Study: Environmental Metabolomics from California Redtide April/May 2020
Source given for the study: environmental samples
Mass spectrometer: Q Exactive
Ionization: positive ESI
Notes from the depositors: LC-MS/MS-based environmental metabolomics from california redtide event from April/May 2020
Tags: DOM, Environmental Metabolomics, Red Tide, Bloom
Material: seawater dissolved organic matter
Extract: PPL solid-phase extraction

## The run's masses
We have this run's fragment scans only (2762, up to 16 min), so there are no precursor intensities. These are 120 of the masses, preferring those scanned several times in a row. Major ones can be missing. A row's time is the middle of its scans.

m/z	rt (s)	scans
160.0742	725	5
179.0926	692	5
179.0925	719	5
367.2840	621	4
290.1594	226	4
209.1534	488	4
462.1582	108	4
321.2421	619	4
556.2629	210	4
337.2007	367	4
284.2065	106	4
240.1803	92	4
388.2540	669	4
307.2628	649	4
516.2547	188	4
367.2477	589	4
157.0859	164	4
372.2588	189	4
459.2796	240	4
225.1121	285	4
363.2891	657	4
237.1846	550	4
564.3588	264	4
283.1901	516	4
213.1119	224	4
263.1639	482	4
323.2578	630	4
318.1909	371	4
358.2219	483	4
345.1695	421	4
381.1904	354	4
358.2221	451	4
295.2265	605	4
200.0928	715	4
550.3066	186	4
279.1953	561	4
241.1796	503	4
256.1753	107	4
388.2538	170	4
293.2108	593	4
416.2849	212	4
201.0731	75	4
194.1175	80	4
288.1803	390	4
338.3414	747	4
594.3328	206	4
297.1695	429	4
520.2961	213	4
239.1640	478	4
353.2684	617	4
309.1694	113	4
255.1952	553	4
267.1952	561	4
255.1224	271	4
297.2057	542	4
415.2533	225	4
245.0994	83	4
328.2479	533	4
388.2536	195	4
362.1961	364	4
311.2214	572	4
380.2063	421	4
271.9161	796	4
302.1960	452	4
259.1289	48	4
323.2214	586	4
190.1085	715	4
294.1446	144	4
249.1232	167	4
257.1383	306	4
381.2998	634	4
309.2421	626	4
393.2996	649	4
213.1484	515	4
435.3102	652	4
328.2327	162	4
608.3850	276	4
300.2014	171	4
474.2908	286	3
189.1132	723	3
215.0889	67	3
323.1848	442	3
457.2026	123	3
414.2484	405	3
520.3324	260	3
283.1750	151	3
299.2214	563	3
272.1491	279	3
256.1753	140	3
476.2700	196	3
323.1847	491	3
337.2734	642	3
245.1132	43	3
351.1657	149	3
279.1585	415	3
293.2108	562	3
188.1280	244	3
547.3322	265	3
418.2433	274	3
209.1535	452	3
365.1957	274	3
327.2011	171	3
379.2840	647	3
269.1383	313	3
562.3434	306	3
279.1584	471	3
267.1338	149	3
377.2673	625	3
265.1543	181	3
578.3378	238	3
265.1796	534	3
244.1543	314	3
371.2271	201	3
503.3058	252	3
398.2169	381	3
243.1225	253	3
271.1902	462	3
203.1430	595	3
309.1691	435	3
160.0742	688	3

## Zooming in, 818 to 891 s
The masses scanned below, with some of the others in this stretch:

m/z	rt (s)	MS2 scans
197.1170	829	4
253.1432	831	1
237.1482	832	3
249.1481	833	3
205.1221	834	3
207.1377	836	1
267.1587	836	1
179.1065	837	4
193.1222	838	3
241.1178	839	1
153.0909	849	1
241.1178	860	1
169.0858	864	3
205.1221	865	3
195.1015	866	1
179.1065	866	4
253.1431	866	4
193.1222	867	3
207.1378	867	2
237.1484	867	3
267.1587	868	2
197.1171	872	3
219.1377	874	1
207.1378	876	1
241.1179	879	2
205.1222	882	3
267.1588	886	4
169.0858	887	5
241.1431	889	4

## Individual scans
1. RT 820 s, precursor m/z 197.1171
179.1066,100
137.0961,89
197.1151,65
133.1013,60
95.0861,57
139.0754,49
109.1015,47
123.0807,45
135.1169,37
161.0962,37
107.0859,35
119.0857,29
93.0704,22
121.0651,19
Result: Tentative: Loliolide (C11H16O3, [M+H]+), CC1(C)CC(O)CC2(C)OC(=O)C=C12, or a close isomer.
Peak assignments:
93.0704: C7H9+
95.0861: C7H11+
107.0859: C8H11+
109.1015: C8H13+
119.0857: C9H11+
121.0651: C8H9O+
161.0962: C11H13O+
179.1066: C11H15O2+

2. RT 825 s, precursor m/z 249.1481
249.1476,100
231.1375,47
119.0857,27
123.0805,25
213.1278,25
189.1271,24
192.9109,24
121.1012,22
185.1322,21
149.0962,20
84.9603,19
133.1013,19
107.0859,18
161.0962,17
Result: Ion formula C15H21O3+; adduct and structure open.
Peak assignments:
107.0859: C8H11+
119.0857: C9H11+
161.0962: C11H13O+
185.1322: C14H17+
189.1271: C13H17O+
213.1278: C15H17O+
231.1375: C15H19O2+
249.1476: C15H21O3+ precursor

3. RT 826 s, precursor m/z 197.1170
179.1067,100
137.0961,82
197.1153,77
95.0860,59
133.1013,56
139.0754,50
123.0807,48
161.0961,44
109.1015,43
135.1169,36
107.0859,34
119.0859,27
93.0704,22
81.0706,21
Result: [M+H]+ of C11H16O3. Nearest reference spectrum Loliolide, CC1(C)CC(O)CC2(C)OC(=O)C=C12; the fit is partial, so an isomer is as likely.
Peak assignments:
81.0706: C6H9+
93.0704: C7H9+
95.0860: C7H11+
107.0859: C8H11+
109.1015: C8H13+
119.0859: C9H11+
161.0961: C11H13O+
179.1067: C11H15O2+
197.1153: C11H17O3+ precursor

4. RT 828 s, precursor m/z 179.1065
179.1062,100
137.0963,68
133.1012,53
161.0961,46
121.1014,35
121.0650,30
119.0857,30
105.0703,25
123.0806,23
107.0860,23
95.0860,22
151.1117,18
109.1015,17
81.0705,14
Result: Ion formula C11H15O2+; adduct and structure open. Class: Organooxygen compounds.
Peak assignments:
81.0705: C6H9+
95.0860: C7H11+
105.0703: C8H9+
107.0860: C8H11+
109.1015: C8H13+
119.0857: C9H11+
121.0650: C8H9O+
151.1117: C10H15O+
161.0961: C11H13O+
179.1062: C11H15O2+ precursor

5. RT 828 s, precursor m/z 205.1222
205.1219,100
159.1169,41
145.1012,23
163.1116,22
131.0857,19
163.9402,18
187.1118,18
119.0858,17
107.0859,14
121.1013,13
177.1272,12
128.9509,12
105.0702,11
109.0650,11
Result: Ion formula C13H17O2+; adduct and structure open.
Peak assignments:
105.0702: C8H9+
107.0859: C8H11+
109.0650: C7H9O+
119.0858: C9H11+
131.0857: C10H11+
145.1012: C11H13+
159.1169: C12H15+
163.1116: C11H15O+
177.1272: C12H17O+
187.1118: C13H15O+
205.1219: C13H17O2+ precursor

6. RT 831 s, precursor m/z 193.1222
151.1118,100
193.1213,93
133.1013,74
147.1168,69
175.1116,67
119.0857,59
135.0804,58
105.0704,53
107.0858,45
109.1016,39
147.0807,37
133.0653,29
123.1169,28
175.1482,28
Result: Ion formula C12H17O2+; adduct and structure open.
Peak assignments:
105.0704: C8H9+
107.0858: C8H11+
109.1016: C8H13+
119.0857: C9H11+
123.1169: C9H15+
133.0653: C9H9O+
147.0807: C10H11O+
151.1118: C10H15O+
175.1116: C12H15O+
193.1213: C12H17O2+ precursor

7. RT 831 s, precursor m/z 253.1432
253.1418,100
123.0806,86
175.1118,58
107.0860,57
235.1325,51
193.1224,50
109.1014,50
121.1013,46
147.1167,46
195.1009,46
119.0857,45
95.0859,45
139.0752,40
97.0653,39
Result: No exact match. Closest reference: artemisinin, CC1CCC2C(C)C(=O)OC3OC4(C)CCC1C32OO4 ([M+H-H2O]+ 265.1434), shifted by -12.0000 (-C). That gives C14H21O4+. Treat the relationship as a lead only.
Peak assignments:
95.0859: C7H11+
97.0653: C6H9O+
107.0860: C8H11+
109.1014: C8H13+
119.0857: C9H11+
139.0752: C8H11O2+
175.1118: C12H15O+
193.1224: C12H17O2+
235.1325: C14H19O3+
253.1418: C14H21O4+ precursor

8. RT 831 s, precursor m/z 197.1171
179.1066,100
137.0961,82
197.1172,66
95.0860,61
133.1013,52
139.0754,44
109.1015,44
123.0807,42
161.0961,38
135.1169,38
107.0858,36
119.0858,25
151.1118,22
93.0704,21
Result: C11H17O3+; most likely C11H16O3 as [M+H]+. No structure assigned.
Peak assignments:
93.0704: C7H9+
95.0860: C7H11+
107.0858: C8H11+
109.1015: C8H13+
119.0858: C9H11+
139.0754: C8H11O2+
151.1118: C10H15O+
161.0961: C11H13O+
179.1066: C11H15O2+
197.1172: C11H17O3+ precursor
Chance of each structure for C11H16O3 [M+H]+:
Loliolide, CC1(C)CC(O)CC2(C)OC(=O)C=C12 (0.17)
not listed (0.83)

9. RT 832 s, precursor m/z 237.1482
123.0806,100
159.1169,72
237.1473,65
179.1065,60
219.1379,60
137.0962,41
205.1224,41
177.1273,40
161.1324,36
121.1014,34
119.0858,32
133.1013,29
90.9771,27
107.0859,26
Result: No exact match. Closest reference: Walleminone, C=C1CC(O)C(O)C(C)C(=O)CC2C1CC2(C)C ([M+H-H2O]+ 235.1693), shifted by +1.9793 (+O -CH2). That gives C14H21O3+. The link is tentative.
Peak assignments:
107.0859: C8H11+
119.0858: C9H11+
159.1169: C12H15+
161.1324: C12H17+
177.1273: C12H17O+
179.1065: C11H15O2+
219.1379: C14H19O2+
237.1473: C14H21O3+ precursor

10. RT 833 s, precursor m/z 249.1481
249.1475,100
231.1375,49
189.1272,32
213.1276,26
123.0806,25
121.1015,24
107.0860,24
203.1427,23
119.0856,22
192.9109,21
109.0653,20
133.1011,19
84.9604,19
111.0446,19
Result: Ion formula C15H21O3+; adduct and structure open.
Peak assignments:
107.0860: C8H11+
109.0653: C7H9O+
111.0446: C6H7O2+
119.0856: C9H11+
189.1272: C13H17O+
203.1427: C14H19O+
213.1276: C15H17O+
231.1375: C15H19O2+
249.1475: C15H21O3+ precursor

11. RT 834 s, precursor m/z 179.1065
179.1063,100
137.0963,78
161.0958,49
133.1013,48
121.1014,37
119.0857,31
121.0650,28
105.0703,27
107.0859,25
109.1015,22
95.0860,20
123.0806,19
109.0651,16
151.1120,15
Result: Ion formula C11H15O2+; adduct and structure open.
Peak assignments:
95.0860: C7H11+
105.0703: C8H9+
107.0859: C8H11+
109.0651: C7H9O+
109.1015: C8H13+
119.0857: C9H11+
121.0650: C8H9O+
151.1120: C10H15O+
161.0958: C11H13O+
179.1063: C11H15O2+ precursor

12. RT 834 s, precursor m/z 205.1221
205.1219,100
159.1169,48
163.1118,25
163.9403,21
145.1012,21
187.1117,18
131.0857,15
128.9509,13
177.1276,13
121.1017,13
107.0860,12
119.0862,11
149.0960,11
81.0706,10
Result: Ion formula C13H17O2+; adduct and structure open.
Peak assignments:
81.0706: C6H9+
107.0860: C8H11+
119.0862: C9H11+
131.0857: C10H11+
145.1012: C11H13+
159.1169: C12H15+
163.1118: C11H15O+
177.1276: C12H17O+
187.1117: C13H15O+
205.1219: C13H17O2+ precursor

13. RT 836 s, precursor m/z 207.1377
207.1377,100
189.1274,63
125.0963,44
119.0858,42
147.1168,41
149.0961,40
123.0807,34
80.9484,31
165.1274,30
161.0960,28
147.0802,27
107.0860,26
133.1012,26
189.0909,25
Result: Ion formula C13H19O2+; adduct and structure open.
Peak assignments:
107.0860: C8H11+
119.0858: C9H11+
125.0963: C8H13O+
147.0802: C10H11O+
161.0960: C11H13O+
165.1274: C11H17O+
189.1274: C13H17O+
207.1377: C13H19O2+ precursor

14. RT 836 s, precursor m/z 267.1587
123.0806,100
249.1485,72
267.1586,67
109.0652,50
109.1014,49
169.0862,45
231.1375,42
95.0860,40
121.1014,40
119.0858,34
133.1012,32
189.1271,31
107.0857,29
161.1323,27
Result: Level 3: related to the [M+H]+ ion of Isopetasol, CC(C)=C1CC2(C)C(=CC1=O)CCC(O)C2C, with +O2 (+31.9898 Da). That gives C15H22O4 ([M+H]+). Treat the relationship as a lead only.
Peak assignments:
95.0860: C7H11+
107.0857: C8H11+
109.0652: C7H9O+
109.1014: C8H13+
119.0858: C9H11+
161.1323: C12H17+
169.0862: C9H13O3+
189.1271: C13H17O+
231.1375: C15H19O2+
249.1485: C15H21O3+
267.1586: C15H23O4+ precursor

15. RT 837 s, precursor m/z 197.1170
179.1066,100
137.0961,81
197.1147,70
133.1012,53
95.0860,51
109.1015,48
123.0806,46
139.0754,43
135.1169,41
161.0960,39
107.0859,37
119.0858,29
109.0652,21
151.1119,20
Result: Formula C11H16O3, ion [M+H]+. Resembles Loliolide (CC1(C)CC(O)CC2(C)OC(=O)C=C12) but not peak for peak; possibly an isomer.
Peak assignments:
95.0860: C7H11+
107.0859: C8H11+
109.0652: C7H9O+
109.1015: C8H13+
119.0858: C9H11+
151.1119: C10H15O+
161.0960: C11H13O+
179.1066: C11H15O2+

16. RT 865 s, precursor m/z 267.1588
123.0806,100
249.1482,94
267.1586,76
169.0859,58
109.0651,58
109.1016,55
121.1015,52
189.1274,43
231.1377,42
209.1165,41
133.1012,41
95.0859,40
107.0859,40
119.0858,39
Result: Ion formula C15H23O4+; adduct and structure open.
Peak assignments:
95.0859: C7H11+
107.0859: C8H11+
109.0651: C7H9O+
109.1016: C8H13+
119.0858: C9H11+
169.0859: C9H13O3+
189.1274: C13H17O+
231.1377: C15H19O2+
249.1482: C15H21O3+
267.1586: C15H23O4+ precursor

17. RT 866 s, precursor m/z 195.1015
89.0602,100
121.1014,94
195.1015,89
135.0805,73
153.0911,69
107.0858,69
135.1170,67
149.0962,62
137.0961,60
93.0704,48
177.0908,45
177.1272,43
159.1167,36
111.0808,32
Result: Ion formula C11H15O3+; adduct and structure open.
Peak assignments:
93.0704: C7H9+
107.0858: C8H11+
111.0808: C7H11O+
153.0911: C9H13O2+
177.0908: C11H13O2+
195.1015: C11H15O3+ precursor

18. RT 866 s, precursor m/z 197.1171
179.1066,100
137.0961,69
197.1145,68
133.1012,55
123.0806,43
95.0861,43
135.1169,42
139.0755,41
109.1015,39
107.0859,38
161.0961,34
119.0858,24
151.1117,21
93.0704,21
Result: C11H16O3, [M+H]+: Loliolide or an isomer (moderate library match). CC1(C)CC(O)CC2(C)OC(=O)C=C12.
Peak assignments:
93.0704: C7H9+
95.0861: C7H11+
107.0859: C8H11+
109.1015: C8H13+
119.0858: C9H11+
151.1117: C10H15O+
161.0961: C11H13O+
179.1066: C11H15O2+

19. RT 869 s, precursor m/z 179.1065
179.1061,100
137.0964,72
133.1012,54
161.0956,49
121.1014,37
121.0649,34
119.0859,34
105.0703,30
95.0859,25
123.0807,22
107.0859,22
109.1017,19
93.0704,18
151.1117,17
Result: Ion formula C11H15O2+; adduct and structure open. Class: Organooxygen compounds.
Peak assignments:
93.0704: C7H9+
95.0859: C7H11+
105.0703: C8H9+
107.0859: C8H11+
109.1017: C8H13+
119.0859: C9H11+
121.0649: C8H9O+
151.1117: C10H15O+
161.0956: C11H13O+
179.1061: C11H15O2+ precursor

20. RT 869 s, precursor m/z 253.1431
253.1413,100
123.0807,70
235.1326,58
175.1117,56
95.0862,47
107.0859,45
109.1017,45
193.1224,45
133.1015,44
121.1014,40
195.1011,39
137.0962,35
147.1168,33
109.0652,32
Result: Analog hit: artemisinin | CC1CCC2C(C)C(=O)OC3OC4(C)CCC1C32OO4 | [M+H-H2O]+ | delta -12.0000 | -C. Ion formula C14H21O4+. Treat the relationship as a lead only.
Peak assignments:
95.0862: C7H11+
107.0859: C8H11+
109.0652: C7H9O+
109.1017: C8H13+
175.1117: C12H15O+
193.1224: C12H17O2+
195.1011: C11H15O3+
235.1326: C14H19O3+
253.1413: C14H21O4+ precursor

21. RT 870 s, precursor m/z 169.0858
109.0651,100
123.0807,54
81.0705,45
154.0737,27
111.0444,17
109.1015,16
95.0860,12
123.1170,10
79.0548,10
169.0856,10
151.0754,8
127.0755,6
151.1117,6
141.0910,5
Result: C9H13O3+; most likely C9H12O3 as [M+H]+. No structure assigned.
Peak assignments:
79.0548: C6H7+
81.0705: C6H9+
95.0860: C7H11+
109.0651: C7H9O+
111.0444: C6H7O2+
127.0755: C7H11O2+
141.0910: C8H13O2+
151.0754: C9H11O2+
169.0856: C9H13O3+ precursor
Chance of each structure for C9H12O3 [M+H]+:
3-methyl-2-(3-oxobutyl)-2H-furan-5-one, CC(=O)CCC1OC(=O)C=C1C (0.11)
3,5-dimethyl-5-(2-oxopropyl)furan-2-one, CC(=O)CC1(C)C=C(C)C(=O)O1 (0.10)
CC(=O)CCC1=C(C)COC1=O (in silico) (0.05)
not listed (0.74)

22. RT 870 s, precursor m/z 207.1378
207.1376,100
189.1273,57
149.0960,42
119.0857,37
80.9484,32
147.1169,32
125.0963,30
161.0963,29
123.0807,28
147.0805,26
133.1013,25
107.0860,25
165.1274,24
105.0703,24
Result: Ion formula C13H19O2+; adduct and structure open.
Peak assignments:
105.0703: C8H9+
107.0860: C8H11+
119.0857: C9H11+
125.0963: C8H13O+
147.0805: C10H11O+
161.0963: C11H13O+
165.1274: C11H17O+
189.1273: C13H17O+
207.1376: C13H19O2+ precursor

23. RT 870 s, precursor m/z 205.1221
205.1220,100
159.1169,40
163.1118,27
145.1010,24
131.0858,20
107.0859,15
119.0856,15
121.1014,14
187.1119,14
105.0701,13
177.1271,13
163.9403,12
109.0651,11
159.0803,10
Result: Ion formula C13H17O2+; adduct and structure open.
Peak assignments:
105.0701: C8H9+
107.0859: C8H11+
109.0651: C7H9O+
119.0856: C9H11+
131.0858: C10H11+
145.1010: C11H13+
159.0803: C11H11O+
159.1169: C12H15+
163.1118: C11H15O+
177.1271: C12H17O+
187.1119: C13H15O+
205.1220: C13H17O2+ precursor

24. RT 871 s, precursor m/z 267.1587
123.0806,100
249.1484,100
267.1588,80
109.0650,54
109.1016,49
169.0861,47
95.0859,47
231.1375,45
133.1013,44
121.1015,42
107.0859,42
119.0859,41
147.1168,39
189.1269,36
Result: Ion formula C15H23O4+; adduct and structure open.
Peak assignments:
95.0859: C7H11+
107.0859: C8H11+
109.0650: C7H9O+
109.1016: C8H13+
119.0859: C9H11+
169.0861: C9H13O3+
189.1269: C13H17O+
231.1375: C15H19O2+
249.1484: C15H21O3+
267.1588: C15H23O4+ precursor

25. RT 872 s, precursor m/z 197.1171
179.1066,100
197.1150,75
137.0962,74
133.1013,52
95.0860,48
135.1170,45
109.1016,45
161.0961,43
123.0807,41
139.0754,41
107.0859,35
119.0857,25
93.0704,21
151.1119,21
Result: Level 3: C11H16O3 | [M+H]+ | Loliolide or isomer | CC1(C)CC(O)CC2(C)OC(=O)C=C12.
Peak assignments:
93.0704: C7H9+
95.0860: C7H11+
107.0859: C8H11+
109.1016: C8H13+
119.0857: C9H11+
151.1119: C10H15O+
161.0961: C11H13O+
179.1066: C11H15O2+

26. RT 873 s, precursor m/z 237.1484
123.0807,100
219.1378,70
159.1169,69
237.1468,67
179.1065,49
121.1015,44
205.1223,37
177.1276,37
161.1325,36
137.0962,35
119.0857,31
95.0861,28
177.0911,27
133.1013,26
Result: Level 3: related to the [M+H-H2O]+ ion of Walleminone, C=C1CC(O)C(O)C(C)C(=O)CC2C1CC2(C)C, with +O -CH2 (+1.9793 Da). Ion formula C14H21O3+. The link is tentative.
Peak assignments:
95.0861: C7H11+
119.0857: C9H11+
159.1169: C12H15+
161.1325: C12H17+
177.0911: C11H13O2+
177.1276: C12H17O+
179.1065: C11H15O2+
219.1378: C14H19O2+
237.1468: C14H21O3+ precursor

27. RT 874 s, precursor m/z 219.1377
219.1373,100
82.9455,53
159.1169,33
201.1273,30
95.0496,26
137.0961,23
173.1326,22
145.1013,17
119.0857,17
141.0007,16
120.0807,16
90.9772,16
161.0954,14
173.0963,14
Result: Mass differences fit H2O to 201.1273, CH2O2 to 173.1326, C2H6O to 173.0963, C2H4O2 to 159.1169. Low-mass fragments fit 173.1326 C13H17+, 159.1169 C12H15+, 145.1013 C11H13+, 119.0857 C9H11+, 95.0496 C6H7O+.

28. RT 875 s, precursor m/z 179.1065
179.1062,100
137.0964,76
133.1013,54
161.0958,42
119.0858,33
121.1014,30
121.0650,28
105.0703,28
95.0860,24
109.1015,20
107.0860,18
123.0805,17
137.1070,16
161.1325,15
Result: Ion formula C11H15O2+; adduct and structure open. May be an in-source fragment.
Peak assignments:
95.0860: C7H11+
105.0703: C8H9+
107.0860: C8H11+
109.1015: C8H13+
119.0858: C9H11+
121.0650: C8H9O+
161.0958: C11H13O+
179.1062: C11H15O2+ precursor

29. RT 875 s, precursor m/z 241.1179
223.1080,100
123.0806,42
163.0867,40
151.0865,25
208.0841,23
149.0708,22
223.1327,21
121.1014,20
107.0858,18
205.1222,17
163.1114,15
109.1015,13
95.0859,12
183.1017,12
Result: C11H17N2O4+; most likely C11H16N2O4 as [M+H]+. No structure assigned.
Peak assignments:
95.0859: C7H11+
107.0858: C8H11+
109.1015: C8H13+
149.0708: C8H9N2O+
151.0865: C8H11N2O+
163.0867: C9H11N2O+
183.1017: C10H15O3+
208.0841: C10H12N2O3+•
223.1080: C11H15N2O3+

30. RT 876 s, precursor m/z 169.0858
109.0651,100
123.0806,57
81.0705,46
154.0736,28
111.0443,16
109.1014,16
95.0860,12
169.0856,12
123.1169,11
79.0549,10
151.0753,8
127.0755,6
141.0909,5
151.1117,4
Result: Ion formula C9H13O3+; adduct and structure open.
Peak assignments:
79.0549: C6H7+
81.0705: C6H9+
95.0860: C7H11+
109.0651: C7H9O+
111.0443: C6H7O2+
127.0755: C7H11O2+
141.0909: C8H13O2+
151.0753: C9H11O2+
169.0856: C9H13O3+ precursor

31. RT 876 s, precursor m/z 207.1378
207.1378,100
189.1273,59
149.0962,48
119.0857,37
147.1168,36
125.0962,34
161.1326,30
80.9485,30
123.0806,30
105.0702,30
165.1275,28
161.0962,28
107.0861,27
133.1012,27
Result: Ion formula C13H19O2+; adduct and structure open.
Peak assignments:
105.0702: C8H9+
107.0861: C8H11+
119.0857: C9H11+
125.0962: C8H13O+
161.0962: C11H13O+
161.1326: C12H17+
165.1275: C11H17O+
189.1273: C13H17O+
207.1378: C13H19O2+ precursor

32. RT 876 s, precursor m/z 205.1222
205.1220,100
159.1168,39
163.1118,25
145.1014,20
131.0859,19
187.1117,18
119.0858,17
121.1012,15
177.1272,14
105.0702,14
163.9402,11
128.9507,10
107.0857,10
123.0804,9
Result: Ion formula C13H17O2+; adduct and structure open.
Peak assignments:
105.0702: C8H9+
107.0857: C8H11+
119.0858: C9H11+
131.0859: C10H11+
145.1014: C11H13+
159.1168: C12H15+
163.1118: C11H15O+
177.1272: C12H17O+
187.1117: C13H15O+
205.1220: C13H17O2+ precursor

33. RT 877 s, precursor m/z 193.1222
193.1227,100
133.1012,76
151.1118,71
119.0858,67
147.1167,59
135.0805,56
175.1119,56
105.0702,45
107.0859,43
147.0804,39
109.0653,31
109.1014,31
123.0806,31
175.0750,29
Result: Ion formula C12H17O2+; adduct and structure open.
Peak assignments:
105.0702: C8H9+
107.0859: C8H11+
109.0653: C7H9O+
109.1014: C8H13+
119.0858: C9H11+
147.0804: C10H11O+
151.1118: C10H15O+
175.1119: C12H15O+
193.1227: C12H17O2+ precursor

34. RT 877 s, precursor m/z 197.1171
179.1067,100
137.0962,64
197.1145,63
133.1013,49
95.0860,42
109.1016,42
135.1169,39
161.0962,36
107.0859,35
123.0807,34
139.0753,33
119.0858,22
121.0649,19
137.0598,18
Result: [M+H]+ of C11H16O3. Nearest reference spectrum Loliolide, CC1(C)CC(O)CC2(C)OC(=O)C=C12; the fit is partial, so an isomer is as likely.
Peak assignments:
95.0860: C7H11+
107.0859: C8H11+
109.1016: C8H13+
119.0858: C9H11+
121.0649: C8H9O+
137.0598: C8H9O2+
161.0962: C11H13O+
179.1067: C11H15O2+

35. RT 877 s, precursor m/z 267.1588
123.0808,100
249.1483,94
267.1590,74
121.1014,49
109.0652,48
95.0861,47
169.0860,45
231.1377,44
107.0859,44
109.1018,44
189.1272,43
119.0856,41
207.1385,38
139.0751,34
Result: Ion formula C15H23O4+; adduct and structure open.
Peak assignments:
95.0861: C7H11+
107.0859: C8H11+
109.0652: C7H9O+
109.1018: C8H13+
119.0856: C9H11+
139.0751: C8H11O2+
169.0860: C9H13O3+
189.1272: C13H17O+
207.1385: C13H19O2+
231.1377: C15H19O2+
249.1483: C15H21O3+
267.1590: C15H23O4+ precursor

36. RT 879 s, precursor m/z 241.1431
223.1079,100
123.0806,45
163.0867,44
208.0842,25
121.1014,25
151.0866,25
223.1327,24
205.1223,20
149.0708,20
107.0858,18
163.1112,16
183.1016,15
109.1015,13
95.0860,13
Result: C13H21O4+; most likely C13H20O4 as [M+H]+. No structure assigned.
Peak assignments:
95.0860: C7H11+
107.0858: C8H11+
109.1015: C8H13+
163.1112: C11H15O+
183.1016: C10H15O3+
205.1223: C13H17O2+
223.1327: C13H19O3+

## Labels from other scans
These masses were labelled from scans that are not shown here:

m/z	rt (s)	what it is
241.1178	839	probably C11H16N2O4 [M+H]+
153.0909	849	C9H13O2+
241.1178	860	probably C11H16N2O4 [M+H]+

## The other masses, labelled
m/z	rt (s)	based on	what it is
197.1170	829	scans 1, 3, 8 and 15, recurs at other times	tentatively Loliolide or an isomer, C11H16O3 [M+H]+ (perhaps background, or a peak's tail)
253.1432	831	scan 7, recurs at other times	C14H21O4+ (perhaps background, or a peak's tail)
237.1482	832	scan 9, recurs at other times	C14H21O3+ (perhaps background, or a peak's tail)
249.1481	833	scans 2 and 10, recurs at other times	C15H21O3+ (perhaps background, or a peak's tail)
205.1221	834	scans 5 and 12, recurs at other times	C13H17O2+ (perhaps background, or a peak's tail)
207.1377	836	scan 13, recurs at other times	C13H19O2+ (perhaps background, or a peak's tail)
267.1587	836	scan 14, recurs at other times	probably C15H22O4 [M+H]+ (perhaps background, or a peak's tail)
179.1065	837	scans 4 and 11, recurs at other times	C11H15O2+ (perhaps background, or a peak's tail)
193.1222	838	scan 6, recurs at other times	C12H17O2+ (perhaps background, or a peak's tail)
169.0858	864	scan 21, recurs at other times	probably C9H12O3 [M+H]+ (perhaps background, or a peak's tail)
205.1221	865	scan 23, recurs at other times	C13H17O2+ (perhaps background, or a peak's tail)
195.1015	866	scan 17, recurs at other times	C11H15O3+ (perhaps background, or a peak's tail)
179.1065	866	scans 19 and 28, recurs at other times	C11H15O2+ (perhaps background, or a peak's tail)
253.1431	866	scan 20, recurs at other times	C14H21O4+ (perhaps background, or a peak's tail)
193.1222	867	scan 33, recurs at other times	C12H17O2+ (perhaps background, or a peak's tail)
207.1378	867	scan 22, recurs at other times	C13H19O2+ (perhaps background, or a peak's tail)
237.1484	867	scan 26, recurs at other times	C14H21O3+ (perhaps background, or a peak's tail)
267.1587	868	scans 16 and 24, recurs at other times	C15H23O4+ (perhaps background, or a peak's tail)
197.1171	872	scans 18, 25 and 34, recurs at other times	tentatively Loliolide or an isomer, C11H16O3 [M+H]+ (perhaps background, or a peak's tail)
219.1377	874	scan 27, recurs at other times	not assigned (perhaps background, or a peak's tail)
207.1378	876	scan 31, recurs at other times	C13H19O2+ (perhaps background, or a peak's tail)
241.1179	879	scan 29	probably C11H16N2O4 [M+H]+
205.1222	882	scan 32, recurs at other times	C13H17O2+ (perhaps background, or a peak's tail)
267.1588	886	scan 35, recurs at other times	C15H23O4+ (perhaps background, or a peak's tail)
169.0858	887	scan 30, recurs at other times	C9H13O3+ (perhaps background, or a peak's tail)
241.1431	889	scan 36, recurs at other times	probably C13H20O4 [M+H]+ (perhaps background, or a peak's tail)